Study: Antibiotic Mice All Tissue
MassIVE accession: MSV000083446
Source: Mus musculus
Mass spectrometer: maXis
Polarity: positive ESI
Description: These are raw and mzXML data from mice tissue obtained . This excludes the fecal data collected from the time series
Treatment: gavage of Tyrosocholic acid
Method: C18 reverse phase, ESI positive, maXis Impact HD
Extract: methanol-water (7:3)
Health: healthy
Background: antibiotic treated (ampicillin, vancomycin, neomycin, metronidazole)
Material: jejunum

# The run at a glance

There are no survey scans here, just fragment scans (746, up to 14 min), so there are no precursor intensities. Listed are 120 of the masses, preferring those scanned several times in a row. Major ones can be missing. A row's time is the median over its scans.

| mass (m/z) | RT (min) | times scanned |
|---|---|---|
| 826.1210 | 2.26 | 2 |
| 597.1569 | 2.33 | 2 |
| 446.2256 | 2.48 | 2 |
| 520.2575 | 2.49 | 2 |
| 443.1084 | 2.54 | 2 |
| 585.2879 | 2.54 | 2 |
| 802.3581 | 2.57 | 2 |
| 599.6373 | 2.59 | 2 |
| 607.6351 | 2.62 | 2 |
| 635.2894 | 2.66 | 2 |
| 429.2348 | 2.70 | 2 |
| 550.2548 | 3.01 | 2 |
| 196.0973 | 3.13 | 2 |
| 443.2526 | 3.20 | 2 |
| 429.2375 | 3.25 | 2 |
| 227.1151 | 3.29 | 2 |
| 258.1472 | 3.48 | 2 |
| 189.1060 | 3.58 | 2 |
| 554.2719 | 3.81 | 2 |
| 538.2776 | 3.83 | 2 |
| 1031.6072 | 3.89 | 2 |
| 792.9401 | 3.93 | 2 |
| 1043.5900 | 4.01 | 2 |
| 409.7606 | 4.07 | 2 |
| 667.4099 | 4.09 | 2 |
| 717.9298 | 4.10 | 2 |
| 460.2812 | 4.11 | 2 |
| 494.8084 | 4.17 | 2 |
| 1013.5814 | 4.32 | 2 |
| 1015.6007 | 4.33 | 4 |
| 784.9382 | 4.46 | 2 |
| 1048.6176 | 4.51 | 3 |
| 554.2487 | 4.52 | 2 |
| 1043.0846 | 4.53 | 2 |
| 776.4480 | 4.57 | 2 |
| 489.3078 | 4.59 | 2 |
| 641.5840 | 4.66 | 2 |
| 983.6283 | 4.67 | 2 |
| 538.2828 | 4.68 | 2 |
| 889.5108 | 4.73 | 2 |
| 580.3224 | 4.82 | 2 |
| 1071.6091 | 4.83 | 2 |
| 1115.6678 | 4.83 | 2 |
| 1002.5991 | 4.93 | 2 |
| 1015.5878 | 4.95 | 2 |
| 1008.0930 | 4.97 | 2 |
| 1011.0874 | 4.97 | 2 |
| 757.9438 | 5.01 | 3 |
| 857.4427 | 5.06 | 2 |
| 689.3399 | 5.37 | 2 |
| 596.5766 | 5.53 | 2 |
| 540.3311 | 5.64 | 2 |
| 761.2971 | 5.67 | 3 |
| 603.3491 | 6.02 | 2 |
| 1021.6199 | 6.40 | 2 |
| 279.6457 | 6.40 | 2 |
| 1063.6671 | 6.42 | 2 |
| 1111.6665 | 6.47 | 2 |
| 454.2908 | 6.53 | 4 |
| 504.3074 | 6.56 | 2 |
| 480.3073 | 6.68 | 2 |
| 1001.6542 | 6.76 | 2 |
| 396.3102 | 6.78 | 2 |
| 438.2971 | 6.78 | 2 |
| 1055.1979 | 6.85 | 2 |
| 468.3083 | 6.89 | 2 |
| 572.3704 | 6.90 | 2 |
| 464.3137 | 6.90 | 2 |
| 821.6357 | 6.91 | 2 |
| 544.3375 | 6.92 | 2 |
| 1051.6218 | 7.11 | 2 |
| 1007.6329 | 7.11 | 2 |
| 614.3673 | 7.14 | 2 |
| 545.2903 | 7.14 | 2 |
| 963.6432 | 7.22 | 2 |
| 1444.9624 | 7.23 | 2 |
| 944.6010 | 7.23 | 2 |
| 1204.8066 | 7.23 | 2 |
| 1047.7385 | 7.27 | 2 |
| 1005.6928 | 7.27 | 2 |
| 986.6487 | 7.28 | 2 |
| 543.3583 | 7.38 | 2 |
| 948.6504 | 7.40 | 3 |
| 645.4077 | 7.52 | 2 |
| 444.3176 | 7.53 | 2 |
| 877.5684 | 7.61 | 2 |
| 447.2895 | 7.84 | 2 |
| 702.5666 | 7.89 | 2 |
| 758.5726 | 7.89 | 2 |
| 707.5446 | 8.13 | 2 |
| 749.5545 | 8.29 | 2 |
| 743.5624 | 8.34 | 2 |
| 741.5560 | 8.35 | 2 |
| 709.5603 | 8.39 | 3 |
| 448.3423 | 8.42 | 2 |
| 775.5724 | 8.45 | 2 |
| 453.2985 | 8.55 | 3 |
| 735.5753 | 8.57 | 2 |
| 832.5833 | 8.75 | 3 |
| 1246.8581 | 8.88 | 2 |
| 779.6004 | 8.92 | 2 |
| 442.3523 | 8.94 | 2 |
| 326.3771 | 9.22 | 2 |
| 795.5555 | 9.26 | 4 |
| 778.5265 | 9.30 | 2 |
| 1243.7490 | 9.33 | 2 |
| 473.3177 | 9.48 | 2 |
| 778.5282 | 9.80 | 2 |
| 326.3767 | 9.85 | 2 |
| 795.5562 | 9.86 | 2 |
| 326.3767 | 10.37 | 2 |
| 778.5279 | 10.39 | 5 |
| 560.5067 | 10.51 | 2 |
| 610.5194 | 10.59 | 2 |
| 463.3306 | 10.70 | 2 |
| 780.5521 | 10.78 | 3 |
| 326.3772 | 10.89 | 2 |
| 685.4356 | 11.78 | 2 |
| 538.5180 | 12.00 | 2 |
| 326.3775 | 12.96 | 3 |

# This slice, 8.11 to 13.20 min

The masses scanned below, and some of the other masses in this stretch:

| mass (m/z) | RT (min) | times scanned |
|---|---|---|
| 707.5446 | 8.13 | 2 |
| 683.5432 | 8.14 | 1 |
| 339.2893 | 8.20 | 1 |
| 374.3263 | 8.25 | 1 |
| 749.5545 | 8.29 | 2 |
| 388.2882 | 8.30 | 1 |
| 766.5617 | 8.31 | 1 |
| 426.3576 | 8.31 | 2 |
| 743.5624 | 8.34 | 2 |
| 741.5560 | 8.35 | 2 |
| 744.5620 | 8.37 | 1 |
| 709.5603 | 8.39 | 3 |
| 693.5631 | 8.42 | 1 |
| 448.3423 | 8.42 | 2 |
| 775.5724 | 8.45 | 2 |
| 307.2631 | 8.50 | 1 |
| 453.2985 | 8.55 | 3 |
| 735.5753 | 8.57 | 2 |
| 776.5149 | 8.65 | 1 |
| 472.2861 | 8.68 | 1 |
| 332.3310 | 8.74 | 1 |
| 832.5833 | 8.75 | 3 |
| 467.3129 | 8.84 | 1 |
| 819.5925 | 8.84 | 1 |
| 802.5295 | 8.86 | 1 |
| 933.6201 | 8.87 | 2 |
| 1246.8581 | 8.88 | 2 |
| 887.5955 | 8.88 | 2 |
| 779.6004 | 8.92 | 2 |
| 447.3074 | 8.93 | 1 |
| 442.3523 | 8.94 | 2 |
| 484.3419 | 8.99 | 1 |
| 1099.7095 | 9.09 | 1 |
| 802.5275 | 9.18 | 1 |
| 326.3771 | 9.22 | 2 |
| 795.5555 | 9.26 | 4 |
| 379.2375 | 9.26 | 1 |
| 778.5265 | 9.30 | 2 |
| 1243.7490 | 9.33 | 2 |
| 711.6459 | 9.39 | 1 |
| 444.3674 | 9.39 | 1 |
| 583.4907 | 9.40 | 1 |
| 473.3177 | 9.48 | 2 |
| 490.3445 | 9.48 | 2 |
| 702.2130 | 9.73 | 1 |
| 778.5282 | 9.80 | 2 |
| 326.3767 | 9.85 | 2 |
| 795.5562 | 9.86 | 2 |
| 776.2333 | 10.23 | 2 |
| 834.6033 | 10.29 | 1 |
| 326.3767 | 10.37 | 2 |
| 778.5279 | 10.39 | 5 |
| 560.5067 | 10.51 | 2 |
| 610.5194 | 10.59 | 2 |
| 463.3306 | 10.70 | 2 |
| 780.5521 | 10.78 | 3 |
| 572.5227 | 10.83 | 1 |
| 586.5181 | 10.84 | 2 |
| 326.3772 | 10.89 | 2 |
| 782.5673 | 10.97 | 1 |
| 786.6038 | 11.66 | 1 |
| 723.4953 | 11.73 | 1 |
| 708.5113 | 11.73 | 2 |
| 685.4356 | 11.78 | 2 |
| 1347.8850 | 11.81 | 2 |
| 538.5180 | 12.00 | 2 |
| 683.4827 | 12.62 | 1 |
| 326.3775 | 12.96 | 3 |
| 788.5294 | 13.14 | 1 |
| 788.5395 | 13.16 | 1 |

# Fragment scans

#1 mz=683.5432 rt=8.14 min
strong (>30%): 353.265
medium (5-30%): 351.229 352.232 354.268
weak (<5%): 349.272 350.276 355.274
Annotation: Best ion formula, uncertain: C38H76NaO8+. A better scan would help confirm this. Estimated probability 0.85.

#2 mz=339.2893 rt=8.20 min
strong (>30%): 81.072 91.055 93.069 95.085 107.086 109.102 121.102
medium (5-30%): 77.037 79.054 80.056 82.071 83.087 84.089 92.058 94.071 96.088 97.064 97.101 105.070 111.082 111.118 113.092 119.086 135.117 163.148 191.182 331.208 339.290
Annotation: Likely formula C21H40O4 ([M+H-H2O]+, ion C21H39O3+). Estimated probability 0.82. Class: Glycerolipids.
Peak assignments: m/z 79.054 C6H7+; m/z 81.072 C6H9+; m/z 83.087 C6H11+; m/z 91.055 C7H7+; m/z 93.069 C7H9+; m/z 95.085 C7H11+; m/z 97.064 C6H9O+; m/z 97.101 C7H13+; m/z 105.070 C8H9+; m/z 107.086 C8H11+; m/z 109.102 C8H13+; m/z 111.082 C7H11O+; m/z 111.118 C8H15+; m/z 119.086 C9H11+; m/z 121.102 C9H13+; m/z 135.117 C10H15+; m/z 163.148 C12H19+ (C9H20O3 lost); m/z 191.182 C14H23+ (C7H16O3 lost); m/z 339.290 C21H39O3+ (precursor)

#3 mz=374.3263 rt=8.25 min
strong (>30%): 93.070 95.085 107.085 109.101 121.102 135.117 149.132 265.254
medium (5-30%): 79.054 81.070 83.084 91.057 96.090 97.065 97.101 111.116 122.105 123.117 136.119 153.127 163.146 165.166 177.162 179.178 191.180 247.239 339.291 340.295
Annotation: Comes out with scan 2, and the two masses fit one molecule, C21H40O4, as [M+H-H2O]+ there and [M+NH4]+ here. Likely the lipid MG 18:1 (C21H40O4, [M+NH4]+). Estimated probability 0.82.
Peak assignments: m/z 79.054 C6H7+; m/z 81.070 C6H9+; m/z 83.084 C6H11+; m/z 93.070 C7H9+; m/z 95.085 C7H11+; m/z 97.065 C6H9O+; m/z 97.101 C7H13+; m/z 107.085 C8H11+; m/z 109.101 C8H13+; m/z 111.116 C8H15+; m/z 121.102 C9H13+; m/z 123.117 C9H15+; m/z 135.117 C10H15+; m/z 149.132 C11H17+; m/z 153.127 C10H17O+; m/z 179.178 C13H23+; m/z 191.180 C14H23+; m/z 265.254 C18H33O+; m/z 339.291 C21H39O3+ (H2O + NH3 lost)

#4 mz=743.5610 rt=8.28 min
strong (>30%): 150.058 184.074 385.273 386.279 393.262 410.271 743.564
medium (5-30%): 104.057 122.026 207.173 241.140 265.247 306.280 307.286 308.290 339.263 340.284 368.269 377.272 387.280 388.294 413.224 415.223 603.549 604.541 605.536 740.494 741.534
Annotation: Best ion formula, uncertain: C41H80N2O7P+. A better scan would help confirm this. Estimated probability 0.63.
Peak assignments: m/z 184.074 C5H15NO4P+; m/z 207.173 C14H23O+; m/z 306.280 C20H36NO+; m/z 340.284 C20H38NO3+; m/z 415.223 C21H36O6P+; m/z 604.541 C35H75NO4P+ (C6H5NO3 lost); m/z 743.564 C41H80N2O7P+ (precursor)

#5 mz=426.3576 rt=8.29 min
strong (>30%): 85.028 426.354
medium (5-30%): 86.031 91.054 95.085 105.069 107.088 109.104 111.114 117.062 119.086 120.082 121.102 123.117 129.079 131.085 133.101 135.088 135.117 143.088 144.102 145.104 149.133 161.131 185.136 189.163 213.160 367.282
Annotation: Best ion formula, uncertain: C25H48NO4+. Estimated probability 0.78.
Peak assignments: m/z 85.028 C4H5O2+; m/z 91.054 C7H7+; m/z 95.085 C7H11+; m/z 105.069 C8H9+; m/z 107.088 C8H11+; m/z 119.086 C9H11+; m/z 120.082 C8H10N+; m/z 121.102 C9H13+; m/z 123.117 C9H15+; m/z 131.085 C10H11+; m/z 133.101 C10H13+; m/z 135.117 C10H15+; m/z 144.102 C7H14NO2+; m/z 149.133 C11H17+; m/z 161.131 C12H17+; m/z 189.163 C14H21+; m/z 367.282 C22H39O4+ (C3H9N lost); m/z 426.354 C25H48NO4+ (precursor)

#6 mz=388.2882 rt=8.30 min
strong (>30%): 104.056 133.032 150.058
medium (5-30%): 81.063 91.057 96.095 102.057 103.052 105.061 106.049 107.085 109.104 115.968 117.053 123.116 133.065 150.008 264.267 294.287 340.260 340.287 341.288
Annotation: [M+H]+ of C21H41NO3S; probably Met-C16:0, CCCCCCCCCCCCCCCC(=O)NC(CCSC)C(=O)O or a near isomer. Estimated probability 0.79. Class: Carboxylic acids and derivatives.
Peak assignments: m/z 91.057 C4H11S+; m/z 102.057 C4H8NO2+; m/z 103.052 C8H7+; m/z 106.049 C3H8NO3+; m/z 107.085 C8H11+; m/z 117.053 C5H9O3+; m/z 123.116 C9H15+; m/z 133.032 C5H9O2S+; m/z 133.065 C9H9O+; m/z 150.058 C5H12NO2S+; m/z 264.267 C18H34N+ (C3H8O3S lost); m/z 340.287 C20H38NO3+ (CH4S lost)

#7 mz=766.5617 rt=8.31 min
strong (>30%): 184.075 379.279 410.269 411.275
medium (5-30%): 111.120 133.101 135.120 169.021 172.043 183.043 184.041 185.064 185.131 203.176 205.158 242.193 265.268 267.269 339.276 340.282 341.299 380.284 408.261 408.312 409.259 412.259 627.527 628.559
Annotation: Best ion formula, uncertain: C40H81NO10P+. Estimated probability 0.59.
Peak assignments: m/z 133.101 C10H13+; m/z 184.041 C11H6NO2+; m/z 185.064 C5H13O7+; m/z 185.131 C14H17+; m/z 205.158 C14H21O+; m/z 242.193 C17H24N+; m/z 267.269 C18H35O+; m/z 340.282 C20H38NO3+; m/z 408.312 C24H42NO4+; m/z 409.259 C23H37O6+; m/z 627.527 C37H71O7+ (C3H10NO3P lost)

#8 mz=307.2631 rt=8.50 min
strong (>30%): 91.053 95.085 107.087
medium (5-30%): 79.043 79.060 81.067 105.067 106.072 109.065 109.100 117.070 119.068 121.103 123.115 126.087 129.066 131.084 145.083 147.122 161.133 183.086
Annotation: Composition C20H35O2+; not identified further. Estimated probability 0.99.
Peak assignments: m/z 91.053 C7H7+; m/z 95.085 C7H11+; m/z 107.087 C8H11+; m/z 109.065 C7H9O+ (C13H26O lost); m/z 109.100 C8H13+ (C12H22O2 lost); m/z 117.070 C9H9+; m/z 121.103 C9H13+ (C11H22O2 lost); m/z 123.115 C9H15+ (C11H20O2 lost); m/z 131.084 C10H11+; m/z 161.133 C12H17+ (C8H18O2 lost)

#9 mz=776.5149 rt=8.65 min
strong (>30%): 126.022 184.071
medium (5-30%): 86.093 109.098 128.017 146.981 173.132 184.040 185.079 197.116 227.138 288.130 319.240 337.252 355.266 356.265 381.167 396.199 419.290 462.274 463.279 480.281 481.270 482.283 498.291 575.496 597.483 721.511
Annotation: Tentatively the lipid PC 36:6;O (C44H76NO9P, [M+H-H2O]+). Estimated probability 0.56.
Peak assignments: m/z 173.132 C13H17+; m/z 184.040 C11H6NO2+; m/z 197.116 C11H17O3+; m/z 227.138 C9H24O4P+; m/z 355.266 C24H35O2+; m/z 462.274 C26H41NO4P+; m/z 481.270 C26H42O6P+; m/z 721.511 C42H74O7P+ (C2HNO lost)

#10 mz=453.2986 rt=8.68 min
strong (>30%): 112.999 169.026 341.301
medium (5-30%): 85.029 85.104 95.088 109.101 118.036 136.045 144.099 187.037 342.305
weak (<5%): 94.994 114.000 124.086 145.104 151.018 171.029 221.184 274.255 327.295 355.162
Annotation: Tentatively CCCCCCCCCCCCCCCCCC(=O)OCC(O)COP(=O)(O)OC or a related isomer (C22H45O7P, [M+H]+). Estimated probability 0.65.
Peak assignments: m/z 85.029 C4H5O2+; m/z 109.101 C8H13+; m/z 112.999 CH6O4P+; m/z 169.026 C4H10O5P+; m/z 187.037 C4H12O6P+; m/z 341.301 C21H41O3+ (CH5O4P lost)

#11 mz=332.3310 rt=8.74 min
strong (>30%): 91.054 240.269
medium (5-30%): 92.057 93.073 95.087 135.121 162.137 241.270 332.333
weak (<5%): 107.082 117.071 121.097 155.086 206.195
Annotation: [M]+ of C23H42N; probably Benzyl-dimethyl-tetradecylammonium, CCCCCCCCCCCCCC[N+](C)(C)Cc1ccccc1 or a near isomer. Estimated probability 0.85. Class: Benzene and substituted derivatives. A better scan would help confirm this.
Peak assignments: m/z 91.054 C7H7+; m/z 95.087 C7H11+; m/z 240.269 C16H34N+ (C7H8 lost); m/z 332.333 C23H42N+ (precursor)

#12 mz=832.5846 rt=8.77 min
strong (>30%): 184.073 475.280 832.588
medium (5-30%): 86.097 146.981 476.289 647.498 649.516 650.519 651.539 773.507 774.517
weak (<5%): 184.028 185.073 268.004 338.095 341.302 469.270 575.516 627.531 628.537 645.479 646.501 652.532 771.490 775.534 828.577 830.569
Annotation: Likely formula C48H82NO8P ([M+H]+, ion C48H83NO8P+). Estimated probability 0.84. Class: Glycerophospholipids.
Peak assignments: m/z 86.097 C5H12N+; m/z 184.073 C5H15NO4P+; m/z 475.280 C24H44O7P+; m/z 476.289 C27H43NO4P+; m/z 773.507 C45H74O8P+ (C3H9N lost); m/z 832.588 C48H83NO8P+ (precursor)

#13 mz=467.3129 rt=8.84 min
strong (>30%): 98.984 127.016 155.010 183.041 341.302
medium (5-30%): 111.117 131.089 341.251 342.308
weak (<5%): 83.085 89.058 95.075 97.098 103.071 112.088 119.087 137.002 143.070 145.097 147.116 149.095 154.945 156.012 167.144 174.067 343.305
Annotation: Likely formula C23H47O7P ([M+H]+, ion C23H48O7P+). Estimated probability 0.89.
Peak assignments: m/z 98.984 H4O4P+; m/z 111.117 C8H15+; m/z 119.087 C9H11+; m/z 127.016 C2H8O4P+; m/z 155.010 C3H8O5P+; m/z 167.144 C11H19O+; m/z 183.041 C5H12O5P+; m/z 341.302 C21H41O3+ (C2H7O4P lost)
Candidates for C23H47O7P [M+H]+, with the chance of each: CCCCCCCCCCCCCCCCCC(=O)OCC(O)COP(=O)(O)OCC (in silico), p=18%; not listed, p=82%

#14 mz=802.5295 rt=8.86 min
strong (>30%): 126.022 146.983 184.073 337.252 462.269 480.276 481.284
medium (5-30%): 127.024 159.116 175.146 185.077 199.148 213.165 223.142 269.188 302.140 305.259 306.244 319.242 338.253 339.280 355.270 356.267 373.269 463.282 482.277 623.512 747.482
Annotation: Best ion formula, uncertain: C46H77NO8P+. A better scan would help confirm this. Estimated probability 0.63.
Peak assignments: m/z 146.983 C4H4O4P+; m/z 159.116 C12H15+; m/z 175.146 C13H19+; m/z 184.073 C5H15NO4P+; m/z 199.148 C15H19+; m/z 213.165 C16H21+; m/z 306.244 C19H32NO2+

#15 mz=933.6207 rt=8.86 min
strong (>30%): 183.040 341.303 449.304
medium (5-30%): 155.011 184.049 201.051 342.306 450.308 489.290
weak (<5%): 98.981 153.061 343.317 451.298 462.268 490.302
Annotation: Best ion formula, uncertain: C46H95O14P2+. This ion alone may not settle the call. Estimated probability 0.82.
Peak assignments: m/z 155.011 C3H8O5P+; m/z 183.040 C5H12O5P+; m/z 201.051 C5H14O6P+; m/z 341.303 C21H41O3+

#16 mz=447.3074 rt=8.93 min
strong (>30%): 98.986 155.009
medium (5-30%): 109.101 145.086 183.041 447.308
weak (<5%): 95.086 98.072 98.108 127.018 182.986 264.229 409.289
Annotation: Best ion formula, uncertain: C25H44NaO5+.
Peak assignments: m/z 109.101 C8H13+; m/z 145.086 C7H13O3+; m/z 447.308 C25H44NaO5+ (precursor)

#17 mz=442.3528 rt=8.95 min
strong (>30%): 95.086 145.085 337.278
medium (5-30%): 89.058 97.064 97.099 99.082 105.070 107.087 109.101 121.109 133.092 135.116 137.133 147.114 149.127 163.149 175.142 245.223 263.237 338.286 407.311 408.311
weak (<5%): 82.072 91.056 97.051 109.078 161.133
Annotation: Best ion formula, uncertain: C25H48NO5+. Estimated probability 0.76.
Peak assignments: m/z 91.056 C7H7+; m/z 95.086 C7H11+; m/z 97.064 C6H9O+; m/z 99.082 C6H11O+; m/z 105.070 C8H9+; m/z 107.087 C8H11+; m/z 109.101 C8H13+; m/z 135.116 C10H15+; m/z 137.133 C10H17+; m/z 145.085 C7H13O3+; m/z 161.133 C12H17+; m/z 163.149 C12H19+; m/z 263.237 C18H31O+ (C7H17NO4 lost); m/z 338.286 C24H36N+; m/z 407.311 C25H43O4+ (H2O + NH3 lost); m/z 408.311 C24H42NO4+

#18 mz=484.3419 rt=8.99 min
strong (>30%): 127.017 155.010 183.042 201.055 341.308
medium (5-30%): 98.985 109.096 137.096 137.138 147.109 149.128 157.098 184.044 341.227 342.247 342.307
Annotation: Likely formula C23H47O7P ([M+NH4]+, ion C23H51NO7P+). Estimated probability 0.87. Class: Glycerophospholipids.
Peak assignments: m/z 98.985 H4O4P+; m/z 137.096 C9H13O+; m/z 155.010 C3H8O5P+; m/z 183.042 C5H12O5P+; m/z 341.308 C21H41O3+
Candidates for C23H47O7P [M+NH4]+, with the chance of each: CCCCCCCCCCCCCCCCCC(=O)OCC(O)COP(=O)(O)OCC (in silico), p=20%; not listed, p=80%

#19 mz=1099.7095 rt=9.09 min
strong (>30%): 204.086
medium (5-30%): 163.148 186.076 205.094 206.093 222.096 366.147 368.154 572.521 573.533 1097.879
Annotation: Best ion formula, uncertain: C54H103N2O20+. Estimated probability 0.61.
Peak assignments: m/z 163.148 C12H19+; m/z 186.076 C8H12NO4+; m/z 204.086 C8H14NO5+; m/z 222.096 C8H16NO6+

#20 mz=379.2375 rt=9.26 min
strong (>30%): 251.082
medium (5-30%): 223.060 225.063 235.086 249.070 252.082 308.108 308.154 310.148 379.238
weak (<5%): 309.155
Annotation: Likely formula C24H30N2O2 ([M+H]+, ion C24H31N2O2+). Estimated probability 0.97. Class: Anthracenes.
Peak assignments: m/z 225.063 C13H9N2O2+ (C11H22 lost); m/z 235.086 C15H11N2O+ (C9H20O lost); m/z 251.082 C15H11N2O2+ (C9H20 lost); m/z 379.238 C24H31N2O2+ (precursor)
Candidates for C24H30N2O2 [M+H]+, with the chance of each: 1,4-bis(pentylamino)anthracene-9,10-dione, CCCCCNc1ccc(NCCCCC)c2c1C(=O)c1ccccc1C2=O, p=51%; 1,4-bis(3-methylbutylamino)anthracene-9,10-dione, CC(C)CCNc1ccc(NCCC(C)C)c2c1C(=O)c1ccccc1C2=O, p=10%; not listed, p=39%

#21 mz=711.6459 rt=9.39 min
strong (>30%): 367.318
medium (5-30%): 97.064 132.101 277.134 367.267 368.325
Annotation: Best ion formula, uncertain: C42H88NaO6+. Estimated probability 0.88.
Peak assignments: m/z 97.064 C6H9O+

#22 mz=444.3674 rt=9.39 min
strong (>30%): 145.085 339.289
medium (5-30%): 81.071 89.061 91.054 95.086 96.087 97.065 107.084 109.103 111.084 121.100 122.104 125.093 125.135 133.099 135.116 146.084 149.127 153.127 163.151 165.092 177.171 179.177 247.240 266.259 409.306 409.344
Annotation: Best ion formula, uncertain: C25H50NO5+.
Peak assignments: m/z 81.071 C6H9+; m/z 91.054 C7H7+; m/z 95.086 C7H11+; m/z 97.065 C6H9O+; m/z 109.103 C8H13+; m/z 121.100 C9H13+; m/z 135.116 C10H15+; m/z 145.085 C7H13O3+; m/z 153.127 C10H17O+; m/z 165.092 C10H13O2+; m/z 339.289 C21H39O3+ (C4H11NO2 lost)

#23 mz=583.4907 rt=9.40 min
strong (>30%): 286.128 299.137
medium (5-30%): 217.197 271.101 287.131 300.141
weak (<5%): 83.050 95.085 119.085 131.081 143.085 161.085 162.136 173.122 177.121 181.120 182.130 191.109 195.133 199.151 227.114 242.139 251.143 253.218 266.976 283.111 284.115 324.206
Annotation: Best ion formula, uncertain: C35H67O6+. This ion alone may not settle the call. Some main peaks are unassigned, so the spectrum may be mixed.

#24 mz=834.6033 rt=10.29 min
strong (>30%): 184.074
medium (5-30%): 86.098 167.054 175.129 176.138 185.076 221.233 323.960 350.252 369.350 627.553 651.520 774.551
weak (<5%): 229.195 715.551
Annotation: [M+H]+ of PC 40:6, C48H84NO8P. Estimated probability 0.99.
Peak assignments: m/z 86.098 C5H12N+; m/z 229.195 C17H25+; m/z 369.350 C27H45+; m/z 774.551 C45H77NO7P+ (C3H8O lost)

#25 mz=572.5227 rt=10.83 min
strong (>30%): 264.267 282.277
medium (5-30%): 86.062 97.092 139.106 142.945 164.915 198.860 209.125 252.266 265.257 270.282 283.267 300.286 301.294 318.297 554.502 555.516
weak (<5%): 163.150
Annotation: Best ion formula, uncertain: C34H70NO5+. Estimated probability 0.77.
Peak assignments: m/z 163.150 C12H19+; m/z 264.267 C18H34N+; m/z 270.282 C17H36NO+; m/z 282.277 C18H36NO+; m/z 318.297 C18H40NO3+

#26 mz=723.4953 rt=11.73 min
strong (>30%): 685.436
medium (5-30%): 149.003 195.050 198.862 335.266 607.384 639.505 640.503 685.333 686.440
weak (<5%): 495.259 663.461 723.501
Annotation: Best ion formula, uncertain: C39H73NaO8P+. Some main peaks are unassigned, so the spectrum may be mixed.

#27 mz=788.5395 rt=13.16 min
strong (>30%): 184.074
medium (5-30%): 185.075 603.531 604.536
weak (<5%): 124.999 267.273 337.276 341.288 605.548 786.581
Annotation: Likely formula C42H78NO10P ([M+H]+, ion C42H79NO10P+). Estimated probability 0.95. Class: Glycerophospholipids.

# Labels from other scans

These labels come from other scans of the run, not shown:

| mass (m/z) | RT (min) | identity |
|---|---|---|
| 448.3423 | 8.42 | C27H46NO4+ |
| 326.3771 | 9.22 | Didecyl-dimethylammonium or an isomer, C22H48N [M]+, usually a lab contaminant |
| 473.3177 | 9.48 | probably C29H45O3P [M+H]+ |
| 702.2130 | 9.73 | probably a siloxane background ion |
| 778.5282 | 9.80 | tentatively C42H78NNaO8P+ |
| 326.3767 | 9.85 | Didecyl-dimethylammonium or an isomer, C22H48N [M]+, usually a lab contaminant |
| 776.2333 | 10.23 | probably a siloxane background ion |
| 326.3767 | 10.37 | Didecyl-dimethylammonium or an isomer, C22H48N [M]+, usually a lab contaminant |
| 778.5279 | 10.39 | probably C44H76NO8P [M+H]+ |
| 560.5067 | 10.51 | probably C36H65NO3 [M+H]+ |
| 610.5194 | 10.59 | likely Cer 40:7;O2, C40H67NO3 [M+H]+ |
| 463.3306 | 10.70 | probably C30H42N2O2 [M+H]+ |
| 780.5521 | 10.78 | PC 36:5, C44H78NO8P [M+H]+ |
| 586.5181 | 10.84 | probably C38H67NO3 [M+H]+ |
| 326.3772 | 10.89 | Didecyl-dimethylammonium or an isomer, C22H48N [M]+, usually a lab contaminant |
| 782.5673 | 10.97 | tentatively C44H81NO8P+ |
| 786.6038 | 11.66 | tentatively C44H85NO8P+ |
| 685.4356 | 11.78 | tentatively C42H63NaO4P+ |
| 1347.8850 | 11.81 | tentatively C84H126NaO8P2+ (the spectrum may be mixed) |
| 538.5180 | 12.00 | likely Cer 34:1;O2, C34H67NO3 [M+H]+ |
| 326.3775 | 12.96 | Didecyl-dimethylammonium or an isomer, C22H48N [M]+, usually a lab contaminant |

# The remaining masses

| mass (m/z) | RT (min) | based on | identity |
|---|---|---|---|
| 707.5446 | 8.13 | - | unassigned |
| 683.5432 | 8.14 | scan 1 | tentatively C38H76NaO8+ |
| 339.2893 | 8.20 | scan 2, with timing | probably [M+H-H2O]+ of the molecule that gives 374.3263 (likely MG 18:1) |
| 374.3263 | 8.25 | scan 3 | likely MG 18:1, C21H40O4 [M+NH4]+ |
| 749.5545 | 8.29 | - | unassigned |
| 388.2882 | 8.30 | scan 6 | likely Met-C16:0 or an isomer, C21H41NO3S [M+H]+ |
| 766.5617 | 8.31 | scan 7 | tentatively C40H81NO10P+ |
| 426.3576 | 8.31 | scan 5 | tentatively C25H48NO4+ |
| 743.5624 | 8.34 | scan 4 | tentatively C41H80N2O7P+ |
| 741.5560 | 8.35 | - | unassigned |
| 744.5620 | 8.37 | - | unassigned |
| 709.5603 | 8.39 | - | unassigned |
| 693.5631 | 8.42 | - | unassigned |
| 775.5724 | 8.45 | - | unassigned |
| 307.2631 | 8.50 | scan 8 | C20H35O2+ |
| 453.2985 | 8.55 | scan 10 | tentatively CCCCCCCCCCCCCCCCCC(=O)OCC(O)COP(=O)(O)OC or an isomer, C22H45O7P [M+H]+ |
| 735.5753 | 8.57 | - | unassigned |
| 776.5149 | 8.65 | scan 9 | tentatively PC 36:6;O, C44H76NO9P [M+H-H2O]+ |
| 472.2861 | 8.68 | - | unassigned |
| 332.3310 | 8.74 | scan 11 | likely Benzyl-dimethyl-tetradecylammonium or an isomer, C23H42N [M]+, usually a lab contaminant |
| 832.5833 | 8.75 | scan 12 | probably C48H82NO8P [M+H]+ |
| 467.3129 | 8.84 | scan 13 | probably C23H47O7P [M+H]+ |
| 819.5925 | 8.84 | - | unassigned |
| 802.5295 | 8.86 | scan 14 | tentatively C46H77NO8P+ |
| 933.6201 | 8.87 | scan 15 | tentatively C46H95O14P2+ |
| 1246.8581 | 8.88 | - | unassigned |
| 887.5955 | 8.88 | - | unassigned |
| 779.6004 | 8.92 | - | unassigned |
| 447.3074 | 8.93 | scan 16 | tentatively C25H44NaO5+ |
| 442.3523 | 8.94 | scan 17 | tentatively C25H48NO5+ |
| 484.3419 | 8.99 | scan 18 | probably C23H47O7P [M+NH4]+ |
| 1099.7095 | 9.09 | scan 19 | tentatively C54H103N2O20+ |
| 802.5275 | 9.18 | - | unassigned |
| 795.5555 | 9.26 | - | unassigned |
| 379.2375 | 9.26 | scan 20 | probably C24H30N2O2 [M+H]+ |
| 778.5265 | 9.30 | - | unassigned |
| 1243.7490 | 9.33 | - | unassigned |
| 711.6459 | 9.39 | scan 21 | tentatively C42H88NaO6+ |
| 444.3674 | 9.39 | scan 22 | tentatively C25H50NO5+ |
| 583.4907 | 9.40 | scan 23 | tentatively C35H67O6+ (the spectrum may be mixed) |
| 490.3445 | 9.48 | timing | probably [M+NH4]+ of the molecule that gives 473.3177 (C29H45O3P) |
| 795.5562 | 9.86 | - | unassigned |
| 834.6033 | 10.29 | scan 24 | PC 40:6, C48H84NO8P [M+H]+ |
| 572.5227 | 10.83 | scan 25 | tentatively C34H70NO5+ |
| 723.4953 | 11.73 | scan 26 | tentatively C39H73NaO8P+ (the spectrum may be mixed) |
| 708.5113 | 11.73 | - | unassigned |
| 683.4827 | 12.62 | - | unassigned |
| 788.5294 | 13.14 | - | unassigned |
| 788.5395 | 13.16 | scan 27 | probably C42H78NO10P [M+H]+ |

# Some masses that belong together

- At 8.25 min, 2 masses probably come from one molecule, likely MG 18:1 (C21H40O4): 374.3263 [M+NH4]+ and 339.2893 [M+H-H2O]+.
- At 9.48 min, 2 masses probably come from one molecule, C29H45O3P: 473.3177 [M+H]+ and 490.3445 [M+NH4]+.